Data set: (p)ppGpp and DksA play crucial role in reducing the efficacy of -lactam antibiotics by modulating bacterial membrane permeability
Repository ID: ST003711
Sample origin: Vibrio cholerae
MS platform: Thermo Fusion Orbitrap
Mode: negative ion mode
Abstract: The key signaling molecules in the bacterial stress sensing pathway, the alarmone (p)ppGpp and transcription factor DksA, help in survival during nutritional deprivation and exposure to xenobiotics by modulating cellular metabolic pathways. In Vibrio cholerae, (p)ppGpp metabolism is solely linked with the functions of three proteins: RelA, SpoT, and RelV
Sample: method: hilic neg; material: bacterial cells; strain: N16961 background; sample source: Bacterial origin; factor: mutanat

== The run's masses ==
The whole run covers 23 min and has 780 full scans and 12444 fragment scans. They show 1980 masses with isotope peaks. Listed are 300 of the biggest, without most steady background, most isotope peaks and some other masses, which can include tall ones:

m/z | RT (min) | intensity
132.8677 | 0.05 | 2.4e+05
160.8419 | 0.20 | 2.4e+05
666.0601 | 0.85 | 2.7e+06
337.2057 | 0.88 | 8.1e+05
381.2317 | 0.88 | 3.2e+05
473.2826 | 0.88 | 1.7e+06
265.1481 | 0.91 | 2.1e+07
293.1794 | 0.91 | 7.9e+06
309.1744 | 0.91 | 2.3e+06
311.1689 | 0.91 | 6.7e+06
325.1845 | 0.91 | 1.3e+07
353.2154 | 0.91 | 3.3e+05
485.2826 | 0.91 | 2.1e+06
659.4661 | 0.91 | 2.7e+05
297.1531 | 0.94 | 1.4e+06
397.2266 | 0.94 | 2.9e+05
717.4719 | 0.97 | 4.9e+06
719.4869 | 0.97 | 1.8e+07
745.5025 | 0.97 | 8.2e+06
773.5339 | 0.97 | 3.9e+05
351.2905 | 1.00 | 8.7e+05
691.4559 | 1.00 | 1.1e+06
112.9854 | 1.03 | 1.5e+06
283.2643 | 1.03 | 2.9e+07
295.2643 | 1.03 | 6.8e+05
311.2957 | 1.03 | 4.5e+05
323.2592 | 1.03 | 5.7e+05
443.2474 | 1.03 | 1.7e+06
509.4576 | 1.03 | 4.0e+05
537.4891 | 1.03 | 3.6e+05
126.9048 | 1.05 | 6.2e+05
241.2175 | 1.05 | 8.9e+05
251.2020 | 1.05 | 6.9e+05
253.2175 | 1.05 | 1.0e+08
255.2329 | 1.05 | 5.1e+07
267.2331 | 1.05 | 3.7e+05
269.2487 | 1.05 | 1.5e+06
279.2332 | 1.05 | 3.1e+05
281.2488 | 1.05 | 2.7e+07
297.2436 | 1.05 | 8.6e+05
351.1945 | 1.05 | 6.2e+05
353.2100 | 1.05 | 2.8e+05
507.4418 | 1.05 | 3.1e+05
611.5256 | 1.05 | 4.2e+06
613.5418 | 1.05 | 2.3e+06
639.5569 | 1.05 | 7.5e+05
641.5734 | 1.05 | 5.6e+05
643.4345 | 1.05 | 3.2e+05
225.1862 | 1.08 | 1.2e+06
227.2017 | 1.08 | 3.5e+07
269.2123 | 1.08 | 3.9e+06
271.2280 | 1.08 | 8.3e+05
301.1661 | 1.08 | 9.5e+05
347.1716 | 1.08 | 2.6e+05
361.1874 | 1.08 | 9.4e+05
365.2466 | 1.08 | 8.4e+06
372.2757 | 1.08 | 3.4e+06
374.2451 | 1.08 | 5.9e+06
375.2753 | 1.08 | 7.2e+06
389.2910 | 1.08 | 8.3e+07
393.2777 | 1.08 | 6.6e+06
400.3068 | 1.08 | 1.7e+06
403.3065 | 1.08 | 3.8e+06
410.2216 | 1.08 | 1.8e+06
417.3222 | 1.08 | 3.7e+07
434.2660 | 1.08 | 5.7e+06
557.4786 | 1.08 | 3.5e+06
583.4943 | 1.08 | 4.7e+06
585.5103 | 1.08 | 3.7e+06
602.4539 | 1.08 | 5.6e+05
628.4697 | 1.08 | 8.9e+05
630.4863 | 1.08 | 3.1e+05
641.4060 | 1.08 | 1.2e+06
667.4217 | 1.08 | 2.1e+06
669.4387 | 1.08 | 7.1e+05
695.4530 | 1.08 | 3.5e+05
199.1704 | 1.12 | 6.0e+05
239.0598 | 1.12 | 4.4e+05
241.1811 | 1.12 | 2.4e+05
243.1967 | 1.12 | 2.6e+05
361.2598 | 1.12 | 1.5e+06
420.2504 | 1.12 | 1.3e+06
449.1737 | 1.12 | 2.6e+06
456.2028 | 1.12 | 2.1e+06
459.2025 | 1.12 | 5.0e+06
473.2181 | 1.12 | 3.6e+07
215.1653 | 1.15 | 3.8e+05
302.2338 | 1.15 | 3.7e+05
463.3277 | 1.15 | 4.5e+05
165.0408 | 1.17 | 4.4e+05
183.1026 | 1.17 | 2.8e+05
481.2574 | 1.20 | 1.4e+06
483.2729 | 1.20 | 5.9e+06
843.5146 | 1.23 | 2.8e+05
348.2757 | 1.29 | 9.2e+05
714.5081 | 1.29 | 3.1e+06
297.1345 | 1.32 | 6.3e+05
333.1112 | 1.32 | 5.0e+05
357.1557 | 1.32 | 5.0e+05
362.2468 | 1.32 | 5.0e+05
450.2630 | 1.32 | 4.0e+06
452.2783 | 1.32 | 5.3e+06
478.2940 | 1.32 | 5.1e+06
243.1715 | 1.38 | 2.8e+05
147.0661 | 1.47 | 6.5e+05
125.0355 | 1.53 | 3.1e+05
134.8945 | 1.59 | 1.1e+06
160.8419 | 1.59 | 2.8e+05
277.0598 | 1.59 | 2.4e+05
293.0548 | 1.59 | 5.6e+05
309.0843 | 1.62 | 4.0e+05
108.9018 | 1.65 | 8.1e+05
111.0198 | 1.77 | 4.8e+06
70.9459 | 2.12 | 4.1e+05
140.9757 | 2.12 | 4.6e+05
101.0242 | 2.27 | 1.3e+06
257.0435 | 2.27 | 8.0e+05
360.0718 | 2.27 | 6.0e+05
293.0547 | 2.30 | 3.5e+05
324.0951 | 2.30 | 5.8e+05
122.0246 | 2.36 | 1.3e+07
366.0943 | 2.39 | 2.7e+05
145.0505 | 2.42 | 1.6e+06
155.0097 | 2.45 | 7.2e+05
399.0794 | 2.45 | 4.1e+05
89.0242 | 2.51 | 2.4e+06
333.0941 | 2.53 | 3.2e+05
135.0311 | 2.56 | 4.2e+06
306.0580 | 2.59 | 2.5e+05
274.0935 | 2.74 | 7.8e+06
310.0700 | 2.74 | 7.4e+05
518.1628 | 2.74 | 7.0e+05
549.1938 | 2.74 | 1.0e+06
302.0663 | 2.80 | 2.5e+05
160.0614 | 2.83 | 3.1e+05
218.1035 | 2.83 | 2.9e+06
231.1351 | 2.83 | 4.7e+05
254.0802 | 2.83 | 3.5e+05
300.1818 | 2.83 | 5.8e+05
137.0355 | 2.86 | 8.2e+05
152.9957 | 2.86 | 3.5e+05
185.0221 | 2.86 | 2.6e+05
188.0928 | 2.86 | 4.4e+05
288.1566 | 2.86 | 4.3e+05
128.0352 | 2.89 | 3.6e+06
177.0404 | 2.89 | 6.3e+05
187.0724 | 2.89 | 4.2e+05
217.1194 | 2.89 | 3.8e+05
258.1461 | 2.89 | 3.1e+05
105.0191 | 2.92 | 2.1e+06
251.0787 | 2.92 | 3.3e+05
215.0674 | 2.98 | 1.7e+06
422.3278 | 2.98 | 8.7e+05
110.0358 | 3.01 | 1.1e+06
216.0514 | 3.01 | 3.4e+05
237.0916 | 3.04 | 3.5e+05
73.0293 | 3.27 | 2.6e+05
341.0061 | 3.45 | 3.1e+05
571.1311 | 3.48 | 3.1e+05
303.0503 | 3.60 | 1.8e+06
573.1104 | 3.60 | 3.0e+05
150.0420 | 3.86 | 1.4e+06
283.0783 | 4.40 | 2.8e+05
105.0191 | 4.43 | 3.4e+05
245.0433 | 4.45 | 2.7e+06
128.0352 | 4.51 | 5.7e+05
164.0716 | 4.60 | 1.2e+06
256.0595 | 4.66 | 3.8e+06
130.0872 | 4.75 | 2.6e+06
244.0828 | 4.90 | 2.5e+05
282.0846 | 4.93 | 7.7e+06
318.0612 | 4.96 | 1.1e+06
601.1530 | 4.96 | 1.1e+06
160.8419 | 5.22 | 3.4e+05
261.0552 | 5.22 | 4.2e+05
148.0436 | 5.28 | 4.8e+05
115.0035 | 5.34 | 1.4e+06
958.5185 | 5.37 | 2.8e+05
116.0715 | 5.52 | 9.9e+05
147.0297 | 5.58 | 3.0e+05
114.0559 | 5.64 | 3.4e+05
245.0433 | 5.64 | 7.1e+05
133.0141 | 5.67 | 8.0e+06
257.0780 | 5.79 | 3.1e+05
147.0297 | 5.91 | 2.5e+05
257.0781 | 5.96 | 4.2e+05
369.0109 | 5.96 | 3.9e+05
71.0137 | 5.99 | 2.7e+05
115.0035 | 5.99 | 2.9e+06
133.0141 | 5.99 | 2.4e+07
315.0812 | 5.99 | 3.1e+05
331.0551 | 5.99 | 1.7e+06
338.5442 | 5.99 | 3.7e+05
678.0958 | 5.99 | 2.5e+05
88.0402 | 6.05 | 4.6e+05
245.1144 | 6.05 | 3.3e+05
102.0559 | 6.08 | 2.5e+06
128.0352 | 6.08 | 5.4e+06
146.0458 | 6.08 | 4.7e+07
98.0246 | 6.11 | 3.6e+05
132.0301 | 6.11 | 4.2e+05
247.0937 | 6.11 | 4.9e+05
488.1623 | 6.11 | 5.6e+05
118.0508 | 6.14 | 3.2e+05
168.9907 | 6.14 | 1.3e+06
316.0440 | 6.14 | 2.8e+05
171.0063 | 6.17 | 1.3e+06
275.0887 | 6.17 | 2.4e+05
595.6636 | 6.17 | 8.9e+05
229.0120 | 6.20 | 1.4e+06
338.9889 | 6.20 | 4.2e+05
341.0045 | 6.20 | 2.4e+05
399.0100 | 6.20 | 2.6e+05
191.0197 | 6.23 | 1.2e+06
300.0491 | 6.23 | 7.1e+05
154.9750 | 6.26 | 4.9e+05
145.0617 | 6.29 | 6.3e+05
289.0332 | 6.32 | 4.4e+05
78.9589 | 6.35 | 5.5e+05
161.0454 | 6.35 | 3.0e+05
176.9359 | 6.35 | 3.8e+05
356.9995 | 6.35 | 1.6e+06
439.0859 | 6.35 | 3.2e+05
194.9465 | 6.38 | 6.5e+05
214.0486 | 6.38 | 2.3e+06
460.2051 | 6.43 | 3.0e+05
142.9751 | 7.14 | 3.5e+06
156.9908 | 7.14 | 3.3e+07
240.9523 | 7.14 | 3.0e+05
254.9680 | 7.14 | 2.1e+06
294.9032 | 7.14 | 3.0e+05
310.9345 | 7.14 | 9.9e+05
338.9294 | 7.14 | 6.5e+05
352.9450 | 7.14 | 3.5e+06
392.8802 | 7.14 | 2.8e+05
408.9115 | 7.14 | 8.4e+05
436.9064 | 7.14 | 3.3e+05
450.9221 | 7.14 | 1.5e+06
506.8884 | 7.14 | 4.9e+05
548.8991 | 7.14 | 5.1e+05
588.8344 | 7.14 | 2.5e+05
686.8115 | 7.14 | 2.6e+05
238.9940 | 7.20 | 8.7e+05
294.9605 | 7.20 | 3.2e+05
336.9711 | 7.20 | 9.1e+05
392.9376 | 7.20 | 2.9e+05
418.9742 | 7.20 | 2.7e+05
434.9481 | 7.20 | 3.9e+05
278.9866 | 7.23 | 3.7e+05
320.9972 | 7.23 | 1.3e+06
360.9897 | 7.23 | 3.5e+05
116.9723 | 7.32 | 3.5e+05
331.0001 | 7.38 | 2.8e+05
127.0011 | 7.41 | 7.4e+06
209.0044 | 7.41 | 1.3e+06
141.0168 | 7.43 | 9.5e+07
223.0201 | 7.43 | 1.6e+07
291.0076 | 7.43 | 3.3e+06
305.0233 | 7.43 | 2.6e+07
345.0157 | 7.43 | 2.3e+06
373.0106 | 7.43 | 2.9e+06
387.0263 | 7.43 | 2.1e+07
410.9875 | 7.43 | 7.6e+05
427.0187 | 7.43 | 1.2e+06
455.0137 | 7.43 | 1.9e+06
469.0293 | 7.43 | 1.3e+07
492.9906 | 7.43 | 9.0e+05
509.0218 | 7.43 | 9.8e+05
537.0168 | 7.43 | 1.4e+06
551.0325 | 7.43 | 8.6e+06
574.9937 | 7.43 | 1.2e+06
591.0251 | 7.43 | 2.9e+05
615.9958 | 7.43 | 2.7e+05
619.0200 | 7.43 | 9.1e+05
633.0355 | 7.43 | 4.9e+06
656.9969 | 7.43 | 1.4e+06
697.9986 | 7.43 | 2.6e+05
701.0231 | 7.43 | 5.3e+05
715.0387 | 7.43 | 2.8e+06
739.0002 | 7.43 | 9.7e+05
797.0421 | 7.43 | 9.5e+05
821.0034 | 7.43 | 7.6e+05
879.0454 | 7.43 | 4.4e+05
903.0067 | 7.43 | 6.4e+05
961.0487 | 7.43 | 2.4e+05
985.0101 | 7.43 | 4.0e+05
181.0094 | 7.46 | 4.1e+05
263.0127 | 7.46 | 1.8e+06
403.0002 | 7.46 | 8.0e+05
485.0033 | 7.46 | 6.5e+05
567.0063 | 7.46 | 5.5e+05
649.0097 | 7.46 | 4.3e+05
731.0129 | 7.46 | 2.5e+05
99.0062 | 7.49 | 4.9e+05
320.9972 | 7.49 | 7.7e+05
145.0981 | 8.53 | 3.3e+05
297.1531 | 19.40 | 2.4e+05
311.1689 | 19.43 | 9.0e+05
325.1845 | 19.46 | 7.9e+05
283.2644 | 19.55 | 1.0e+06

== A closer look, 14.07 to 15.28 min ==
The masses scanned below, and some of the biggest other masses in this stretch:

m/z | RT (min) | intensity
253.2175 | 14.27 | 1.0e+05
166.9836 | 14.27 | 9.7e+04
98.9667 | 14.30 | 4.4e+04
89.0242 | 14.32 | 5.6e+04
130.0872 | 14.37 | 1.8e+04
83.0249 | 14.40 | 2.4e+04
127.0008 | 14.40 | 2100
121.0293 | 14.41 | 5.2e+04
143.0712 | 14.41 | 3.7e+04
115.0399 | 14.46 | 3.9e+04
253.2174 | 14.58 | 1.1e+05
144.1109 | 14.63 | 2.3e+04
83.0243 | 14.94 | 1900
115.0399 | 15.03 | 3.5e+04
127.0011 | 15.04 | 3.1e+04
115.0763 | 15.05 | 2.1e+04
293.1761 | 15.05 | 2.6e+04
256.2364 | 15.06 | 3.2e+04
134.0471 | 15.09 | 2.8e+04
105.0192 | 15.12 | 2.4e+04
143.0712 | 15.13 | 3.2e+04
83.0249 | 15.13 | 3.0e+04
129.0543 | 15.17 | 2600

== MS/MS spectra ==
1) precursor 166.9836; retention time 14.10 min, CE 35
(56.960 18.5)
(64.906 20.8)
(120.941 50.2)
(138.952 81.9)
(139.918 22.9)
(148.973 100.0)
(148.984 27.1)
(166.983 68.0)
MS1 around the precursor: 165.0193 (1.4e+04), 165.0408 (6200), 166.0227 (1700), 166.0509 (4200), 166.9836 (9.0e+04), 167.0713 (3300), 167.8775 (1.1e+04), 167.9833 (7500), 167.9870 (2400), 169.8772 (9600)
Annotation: Reads as inorganic or metal-containing ion. A better scan would help confirm this.

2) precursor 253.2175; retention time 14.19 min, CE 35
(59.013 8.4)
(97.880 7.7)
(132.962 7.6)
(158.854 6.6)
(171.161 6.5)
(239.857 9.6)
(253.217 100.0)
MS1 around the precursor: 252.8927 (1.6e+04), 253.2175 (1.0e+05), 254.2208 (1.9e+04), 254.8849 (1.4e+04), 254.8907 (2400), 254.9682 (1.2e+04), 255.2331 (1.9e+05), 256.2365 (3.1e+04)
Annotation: Ion formula probably C16H29O2-.

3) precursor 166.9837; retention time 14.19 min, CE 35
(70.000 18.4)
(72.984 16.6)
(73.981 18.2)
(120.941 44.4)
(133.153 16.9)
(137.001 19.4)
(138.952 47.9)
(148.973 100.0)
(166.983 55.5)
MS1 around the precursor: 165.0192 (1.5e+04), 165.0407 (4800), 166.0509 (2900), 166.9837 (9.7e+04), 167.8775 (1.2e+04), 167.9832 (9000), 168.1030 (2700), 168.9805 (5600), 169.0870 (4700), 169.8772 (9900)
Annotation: Reads as inorganic or metal-containing ion. A better scan would help confirm this.

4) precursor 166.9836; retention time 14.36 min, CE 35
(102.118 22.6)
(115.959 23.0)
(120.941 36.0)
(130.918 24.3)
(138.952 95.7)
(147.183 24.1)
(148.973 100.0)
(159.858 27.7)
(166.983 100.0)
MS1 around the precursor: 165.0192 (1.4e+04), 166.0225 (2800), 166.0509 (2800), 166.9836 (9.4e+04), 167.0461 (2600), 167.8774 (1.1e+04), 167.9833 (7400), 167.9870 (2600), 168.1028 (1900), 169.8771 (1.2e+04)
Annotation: Reads as inorganic or metal-containing ion. A better scan would help confirm this.

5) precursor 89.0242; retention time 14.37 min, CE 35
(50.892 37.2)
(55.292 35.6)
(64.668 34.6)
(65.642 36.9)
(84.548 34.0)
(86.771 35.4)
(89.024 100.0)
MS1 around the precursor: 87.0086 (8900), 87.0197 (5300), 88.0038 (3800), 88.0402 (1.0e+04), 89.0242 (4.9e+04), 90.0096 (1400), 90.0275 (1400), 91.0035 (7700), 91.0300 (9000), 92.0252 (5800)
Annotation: Composition C3H5O3-; not identified further. A better scan would help confirm this. Much of the strong signal is not assigned to this ion.

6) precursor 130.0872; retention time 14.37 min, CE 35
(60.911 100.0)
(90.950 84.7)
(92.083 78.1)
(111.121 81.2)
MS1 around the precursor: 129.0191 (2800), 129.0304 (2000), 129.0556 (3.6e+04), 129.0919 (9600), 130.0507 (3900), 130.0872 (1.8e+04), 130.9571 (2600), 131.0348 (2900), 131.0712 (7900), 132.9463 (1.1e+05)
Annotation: Ion formula probably C6H12NO2-. Much of the strong signal is not assigned to this ion.

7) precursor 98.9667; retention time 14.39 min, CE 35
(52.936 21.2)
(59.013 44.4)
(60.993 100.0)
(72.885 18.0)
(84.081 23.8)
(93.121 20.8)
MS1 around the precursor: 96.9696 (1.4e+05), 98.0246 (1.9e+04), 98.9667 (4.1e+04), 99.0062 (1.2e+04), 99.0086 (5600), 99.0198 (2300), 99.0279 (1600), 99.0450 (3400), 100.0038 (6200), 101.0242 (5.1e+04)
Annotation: No formula scored well. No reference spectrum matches.

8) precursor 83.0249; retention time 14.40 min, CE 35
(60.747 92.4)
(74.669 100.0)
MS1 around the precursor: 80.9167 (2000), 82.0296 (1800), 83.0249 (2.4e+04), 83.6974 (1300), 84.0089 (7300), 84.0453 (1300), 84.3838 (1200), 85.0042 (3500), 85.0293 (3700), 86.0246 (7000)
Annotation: Ion formula probably C3H3N2O-. A better scan would help confirm this. Much of the strong signal is not assigned to this ion.

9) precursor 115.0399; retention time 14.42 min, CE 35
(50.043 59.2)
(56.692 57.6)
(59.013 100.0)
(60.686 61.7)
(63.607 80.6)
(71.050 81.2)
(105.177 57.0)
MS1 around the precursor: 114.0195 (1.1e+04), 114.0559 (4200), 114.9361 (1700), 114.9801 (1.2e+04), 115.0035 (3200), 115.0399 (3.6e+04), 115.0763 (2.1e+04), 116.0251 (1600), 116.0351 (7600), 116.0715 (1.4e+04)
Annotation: C5H7O3-; most likely C5H8O3 as [M-H]-. No structure assigned. Much of the strong signal is not assigned to this ion. The spectrum may be mixed.

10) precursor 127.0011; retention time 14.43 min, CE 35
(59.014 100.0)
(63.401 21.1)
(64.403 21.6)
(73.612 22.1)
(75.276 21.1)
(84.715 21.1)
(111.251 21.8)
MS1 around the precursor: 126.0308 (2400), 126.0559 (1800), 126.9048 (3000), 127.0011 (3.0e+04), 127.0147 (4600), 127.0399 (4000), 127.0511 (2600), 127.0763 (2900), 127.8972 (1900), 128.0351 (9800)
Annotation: Composition C3H4NaO4-; not identified further. Another ion of the same compound would help confirm this. Much of the strong signal is not assigned to this ion.

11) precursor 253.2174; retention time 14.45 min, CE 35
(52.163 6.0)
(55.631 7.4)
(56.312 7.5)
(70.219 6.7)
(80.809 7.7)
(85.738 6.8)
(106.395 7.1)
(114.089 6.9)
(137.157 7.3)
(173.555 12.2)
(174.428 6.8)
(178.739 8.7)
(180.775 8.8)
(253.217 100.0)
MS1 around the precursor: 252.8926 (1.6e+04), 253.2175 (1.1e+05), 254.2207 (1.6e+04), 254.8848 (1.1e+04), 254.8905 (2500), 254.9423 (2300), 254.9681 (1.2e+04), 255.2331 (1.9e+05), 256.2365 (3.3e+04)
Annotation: Ion formula probably C16H29O2-. A better scan would help confirm this.

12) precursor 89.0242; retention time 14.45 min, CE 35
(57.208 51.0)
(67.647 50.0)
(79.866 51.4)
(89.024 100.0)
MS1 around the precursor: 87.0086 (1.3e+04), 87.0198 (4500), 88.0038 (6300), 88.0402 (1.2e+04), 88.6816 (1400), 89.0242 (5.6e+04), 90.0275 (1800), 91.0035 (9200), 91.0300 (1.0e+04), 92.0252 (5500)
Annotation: Composition C3H5O3-; not identified further. A better scan would help confirm this. Much of the strong signal is not assigned to this ion.

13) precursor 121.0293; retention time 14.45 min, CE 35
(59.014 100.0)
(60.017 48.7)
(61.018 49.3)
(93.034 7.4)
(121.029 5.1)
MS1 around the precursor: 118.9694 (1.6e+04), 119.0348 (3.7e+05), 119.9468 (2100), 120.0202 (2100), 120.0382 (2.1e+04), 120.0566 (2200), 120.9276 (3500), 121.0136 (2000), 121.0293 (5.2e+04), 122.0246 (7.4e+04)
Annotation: C7H5O2-; most likely C7H6O2 as [M-H]-. No structure assigned.

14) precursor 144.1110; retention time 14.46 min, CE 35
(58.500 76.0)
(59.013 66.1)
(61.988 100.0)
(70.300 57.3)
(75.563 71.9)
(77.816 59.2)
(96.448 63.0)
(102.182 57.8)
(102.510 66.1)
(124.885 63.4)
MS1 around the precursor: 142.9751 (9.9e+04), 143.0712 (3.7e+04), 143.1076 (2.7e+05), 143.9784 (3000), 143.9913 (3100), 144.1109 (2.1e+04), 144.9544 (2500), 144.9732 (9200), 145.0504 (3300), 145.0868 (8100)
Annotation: Ion formula probably C8H15O2-. The selected precursor is its M+1 isotope peak.

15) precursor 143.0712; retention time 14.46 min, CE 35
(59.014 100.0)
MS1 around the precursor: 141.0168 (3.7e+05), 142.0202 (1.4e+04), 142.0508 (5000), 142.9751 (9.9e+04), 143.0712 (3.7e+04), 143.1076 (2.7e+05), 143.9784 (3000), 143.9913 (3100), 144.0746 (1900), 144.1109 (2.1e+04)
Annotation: C7H11O3-; most likely C7H12O3 as [M-H]-. No structure assigned. A better scan would help confirm this. The spectrum may be mixed.
Fragment ions: 59.014 C2H3O2-

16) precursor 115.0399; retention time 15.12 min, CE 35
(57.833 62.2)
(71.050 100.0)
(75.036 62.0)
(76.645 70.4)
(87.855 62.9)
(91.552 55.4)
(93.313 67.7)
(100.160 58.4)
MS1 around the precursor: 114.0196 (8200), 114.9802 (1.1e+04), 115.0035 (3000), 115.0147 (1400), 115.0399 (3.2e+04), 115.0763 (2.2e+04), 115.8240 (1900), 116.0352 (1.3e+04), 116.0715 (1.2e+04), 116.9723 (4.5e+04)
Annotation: Ion formula probably C5H7O3-. A better scan would help confirm this. Much of the strong signal is not assigned to this ion. The spectrum may be mixed.

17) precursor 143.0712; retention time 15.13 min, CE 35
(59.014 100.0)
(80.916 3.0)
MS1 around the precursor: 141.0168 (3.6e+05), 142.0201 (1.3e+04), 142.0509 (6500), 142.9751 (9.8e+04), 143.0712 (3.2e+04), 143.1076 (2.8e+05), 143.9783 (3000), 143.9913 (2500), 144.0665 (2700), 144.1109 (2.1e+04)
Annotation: C7H11O3-; most likely C7H12O3 as [M-H]-. No structure assigned. The spectrum may be mixed.
Fragment ions: 59.014 C2H3O2-

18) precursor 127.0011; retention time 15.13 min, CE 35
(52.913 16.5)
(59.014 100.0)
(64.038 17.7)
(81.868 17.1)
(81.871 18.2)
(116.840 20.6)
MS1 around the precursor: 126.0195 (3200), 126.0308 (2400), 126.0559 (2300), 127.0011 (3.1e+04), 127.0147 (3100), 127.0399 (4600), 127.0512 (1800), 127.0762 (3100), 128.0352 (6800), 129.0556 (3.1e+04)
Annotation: C3H4NaO4-; most likely C3H6O4 as [M+Na-2H]-. No structure assigned. Another ion of the same compound would help confirm this.
Fragment ions: 59.014 C2H3O2-

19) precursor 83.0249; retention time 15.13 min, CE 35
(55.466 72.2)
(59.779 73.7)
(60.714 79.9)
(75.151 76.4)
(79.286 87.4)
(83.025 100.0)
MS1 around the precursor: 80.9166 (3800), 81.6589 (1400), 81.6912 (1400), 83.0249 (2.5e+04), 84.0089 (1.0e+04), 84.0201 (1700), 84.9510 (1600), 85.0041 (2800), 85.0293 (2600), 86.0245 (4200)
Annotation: Ion formula probably C3H3N2O-. A better scan would help confirm this. Much of the strong signal is not assigned to this ion.

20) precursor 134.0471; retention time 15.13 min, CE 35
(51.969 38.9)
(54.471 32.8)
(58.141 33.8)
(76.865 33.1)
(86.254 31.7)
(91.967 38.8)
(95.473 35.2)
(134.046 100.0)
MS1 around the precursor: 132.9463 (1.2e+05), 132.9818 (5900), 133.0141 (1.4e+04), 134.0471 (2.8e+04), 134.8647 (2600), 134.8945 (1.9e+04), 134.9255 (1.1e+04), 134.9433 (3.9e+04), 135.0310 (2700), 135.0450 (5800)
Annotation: Composition C5H4N5-; not identified further. A better scan would help confirm this. Much of the strong signal is not assigned to this ion.

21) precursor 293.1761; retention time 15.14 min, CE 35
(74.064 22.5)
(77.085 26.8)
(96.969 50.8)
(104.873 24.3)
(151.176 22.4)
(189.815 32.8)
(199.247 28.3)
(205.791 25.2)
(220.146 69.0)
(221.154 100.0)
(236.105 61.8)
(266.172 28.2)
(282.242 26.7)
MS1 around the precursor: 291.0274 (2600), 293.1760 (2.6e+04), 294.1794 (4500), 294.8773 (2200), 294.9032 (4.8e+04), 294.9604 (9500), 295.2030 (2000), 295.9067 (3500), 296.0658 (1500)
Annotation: Composition C17H25O4-; not identified further. A better scan would help confirm this. Much of the strong signal is not assigned to this ion.

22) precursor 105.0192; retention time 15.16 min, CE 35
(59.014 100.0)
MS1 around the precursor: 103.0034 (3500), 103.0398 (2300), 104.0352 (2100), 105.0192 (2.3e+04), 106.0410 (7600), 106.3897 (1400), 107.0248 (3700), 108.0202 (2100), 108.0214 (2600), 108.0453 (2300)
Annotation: Ion formula probably C3H5O4-.
Fragment ions: 59.014 C2H3O2-

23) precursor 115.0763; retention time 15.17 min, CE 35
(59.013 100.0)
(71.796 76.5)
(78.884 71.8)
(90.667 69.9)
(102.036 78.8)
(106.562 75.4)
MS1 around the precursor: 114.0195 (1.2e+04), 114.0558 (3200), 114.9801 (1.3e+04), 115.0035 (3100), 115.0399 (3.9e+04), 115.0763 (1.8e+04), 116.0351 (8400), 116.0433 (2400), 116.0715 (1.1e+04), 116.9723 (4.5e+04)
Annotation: Ion formula probably C6H11O2-. Much of the strong signal is not assigned to this ion. The spectrum may be mixed.

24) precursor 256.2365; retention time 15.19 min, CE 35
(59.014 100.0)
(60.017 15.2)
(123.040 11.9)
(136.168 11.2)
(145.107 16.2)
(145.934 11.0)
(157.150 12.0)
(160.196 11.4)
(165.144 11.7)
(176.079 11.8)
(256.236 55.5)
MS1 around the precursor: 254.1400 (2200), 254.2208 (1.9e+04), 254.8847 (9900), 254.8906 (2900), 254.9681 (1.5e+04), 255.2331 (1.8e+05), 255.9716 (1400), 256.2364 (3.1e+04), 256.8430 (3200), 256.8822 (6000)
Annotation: Composition C16H31O2-; not identified further. The selected precursor is its M+1 isotope peak.

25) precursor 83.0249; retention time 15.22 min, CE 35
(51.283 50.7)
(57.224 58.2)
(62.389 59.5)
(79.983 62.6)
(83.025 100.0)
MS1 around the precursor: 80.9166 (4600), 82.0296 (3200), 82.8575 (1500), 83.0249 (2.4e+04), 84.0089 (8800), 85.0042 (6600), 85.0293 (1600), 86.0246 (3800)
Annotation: Ion formula probably C3H3N2O-. A better scan would help confirm this. Much of the strong signal is not assigned to this ion.

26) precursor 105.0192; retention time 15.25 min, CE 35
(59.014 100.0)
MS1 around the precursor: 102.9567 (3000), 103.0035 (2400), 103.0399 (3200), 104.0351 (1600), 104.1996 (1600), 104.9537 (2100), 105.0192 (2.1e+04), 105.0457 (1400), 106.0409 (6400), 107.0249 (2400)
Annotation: Composition C3H5O4-; not identified further. A better scan would help confirm this.
Fragment ions: 59.014 C2H3O2-

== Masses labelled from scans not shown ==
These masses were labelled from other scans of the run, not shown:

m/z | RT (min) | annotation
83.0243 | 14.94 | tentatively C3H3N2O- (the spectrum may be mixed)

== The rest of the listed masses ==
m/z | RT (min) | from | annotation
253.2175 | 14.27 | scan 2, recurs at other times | tentatively C16H29O2- (perhaps background, or a peak's tail)
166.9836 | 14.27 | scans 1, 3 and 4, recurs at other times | probably an inorganic or metal-containing ion (perhaps background, or a peak's tail)
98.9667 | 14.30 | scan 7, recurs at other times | unknown (perhaps background, or a peak's tail)
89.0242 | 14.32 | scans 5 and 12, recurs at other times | probably C3H5O3- (the spectrum may be mixed) (perhaps background, or a peak's tail)
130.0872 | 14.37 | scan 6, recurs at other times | tentatively C6H12NO2- (the spectrum may be mixed) (perhaps background, or a peak's tail)
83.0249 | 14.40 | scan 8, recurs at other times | tentatively C3H3N2O- (the spectrum may be mixed) (perhaps background, or a peak's tail)
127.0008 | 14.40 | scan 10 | probably C3H4NaO4- (the spectrum may be mixed)
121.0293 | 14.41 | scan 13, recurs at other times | probably C7H6O2 [M-H]- (perhaps background, or a peak's tail)
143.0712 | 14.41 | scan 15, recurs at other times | probably C7H12O3 [M-H]- (the spectrum may be mixed) (perhaps background, or a peak's tail)
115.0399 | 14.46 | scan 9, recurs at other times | probably C5H8O3 [M-H]- (the spectrum may be mixed) (perhaps background, or a peak's tail)
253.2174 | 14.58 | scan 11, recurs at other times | tentatively C16H29O2- (perhaps background, or a peak's tail)
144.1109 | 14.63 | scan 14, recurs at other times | perhaps an isotope peak of C8H15O2- (perhaps background, or a peak's tail)
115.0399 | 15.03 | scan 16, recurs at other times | tentatively C5H7O3- (the spectrum may be mixed) (perhaps background, or a peak's tail)
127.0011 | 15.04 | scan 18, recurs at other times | probably C3H6O4 [M+Na-2H]- (perhaps background, or a peak's tail)
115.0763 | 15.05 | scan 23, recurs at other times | tentatively C6H11O2- (the spectrum may be mixed) (perhaps background, or a peak's tail)
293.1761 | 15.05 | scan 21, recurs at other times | probably C17H25O4- (the spectrum may be mixed) (perhaps background, or a peak's tail)
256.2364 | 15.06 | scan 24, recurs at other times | perhaps an isotope peak of C16H31O2- (perhaps background, or a peak's tail)
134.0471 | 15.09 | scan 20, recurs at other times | probably C5H4N5- (the spectrum may be mixed) (perhaps background, or a peak's tail)
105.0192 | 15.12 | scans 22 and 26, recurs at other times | tentatively C3H5O4- (perhaps background, or a peak's tail)
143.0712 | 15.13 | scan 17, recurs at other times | probably C7H12O3 [M-H]- (the spectrum may be mixed) (perhaps background, or a peak's tail)
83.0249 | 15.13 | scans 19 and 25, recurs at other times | tentatively C3H3N2O- (the spectrum may be mixed) (perhaps background, or a peak's tail)
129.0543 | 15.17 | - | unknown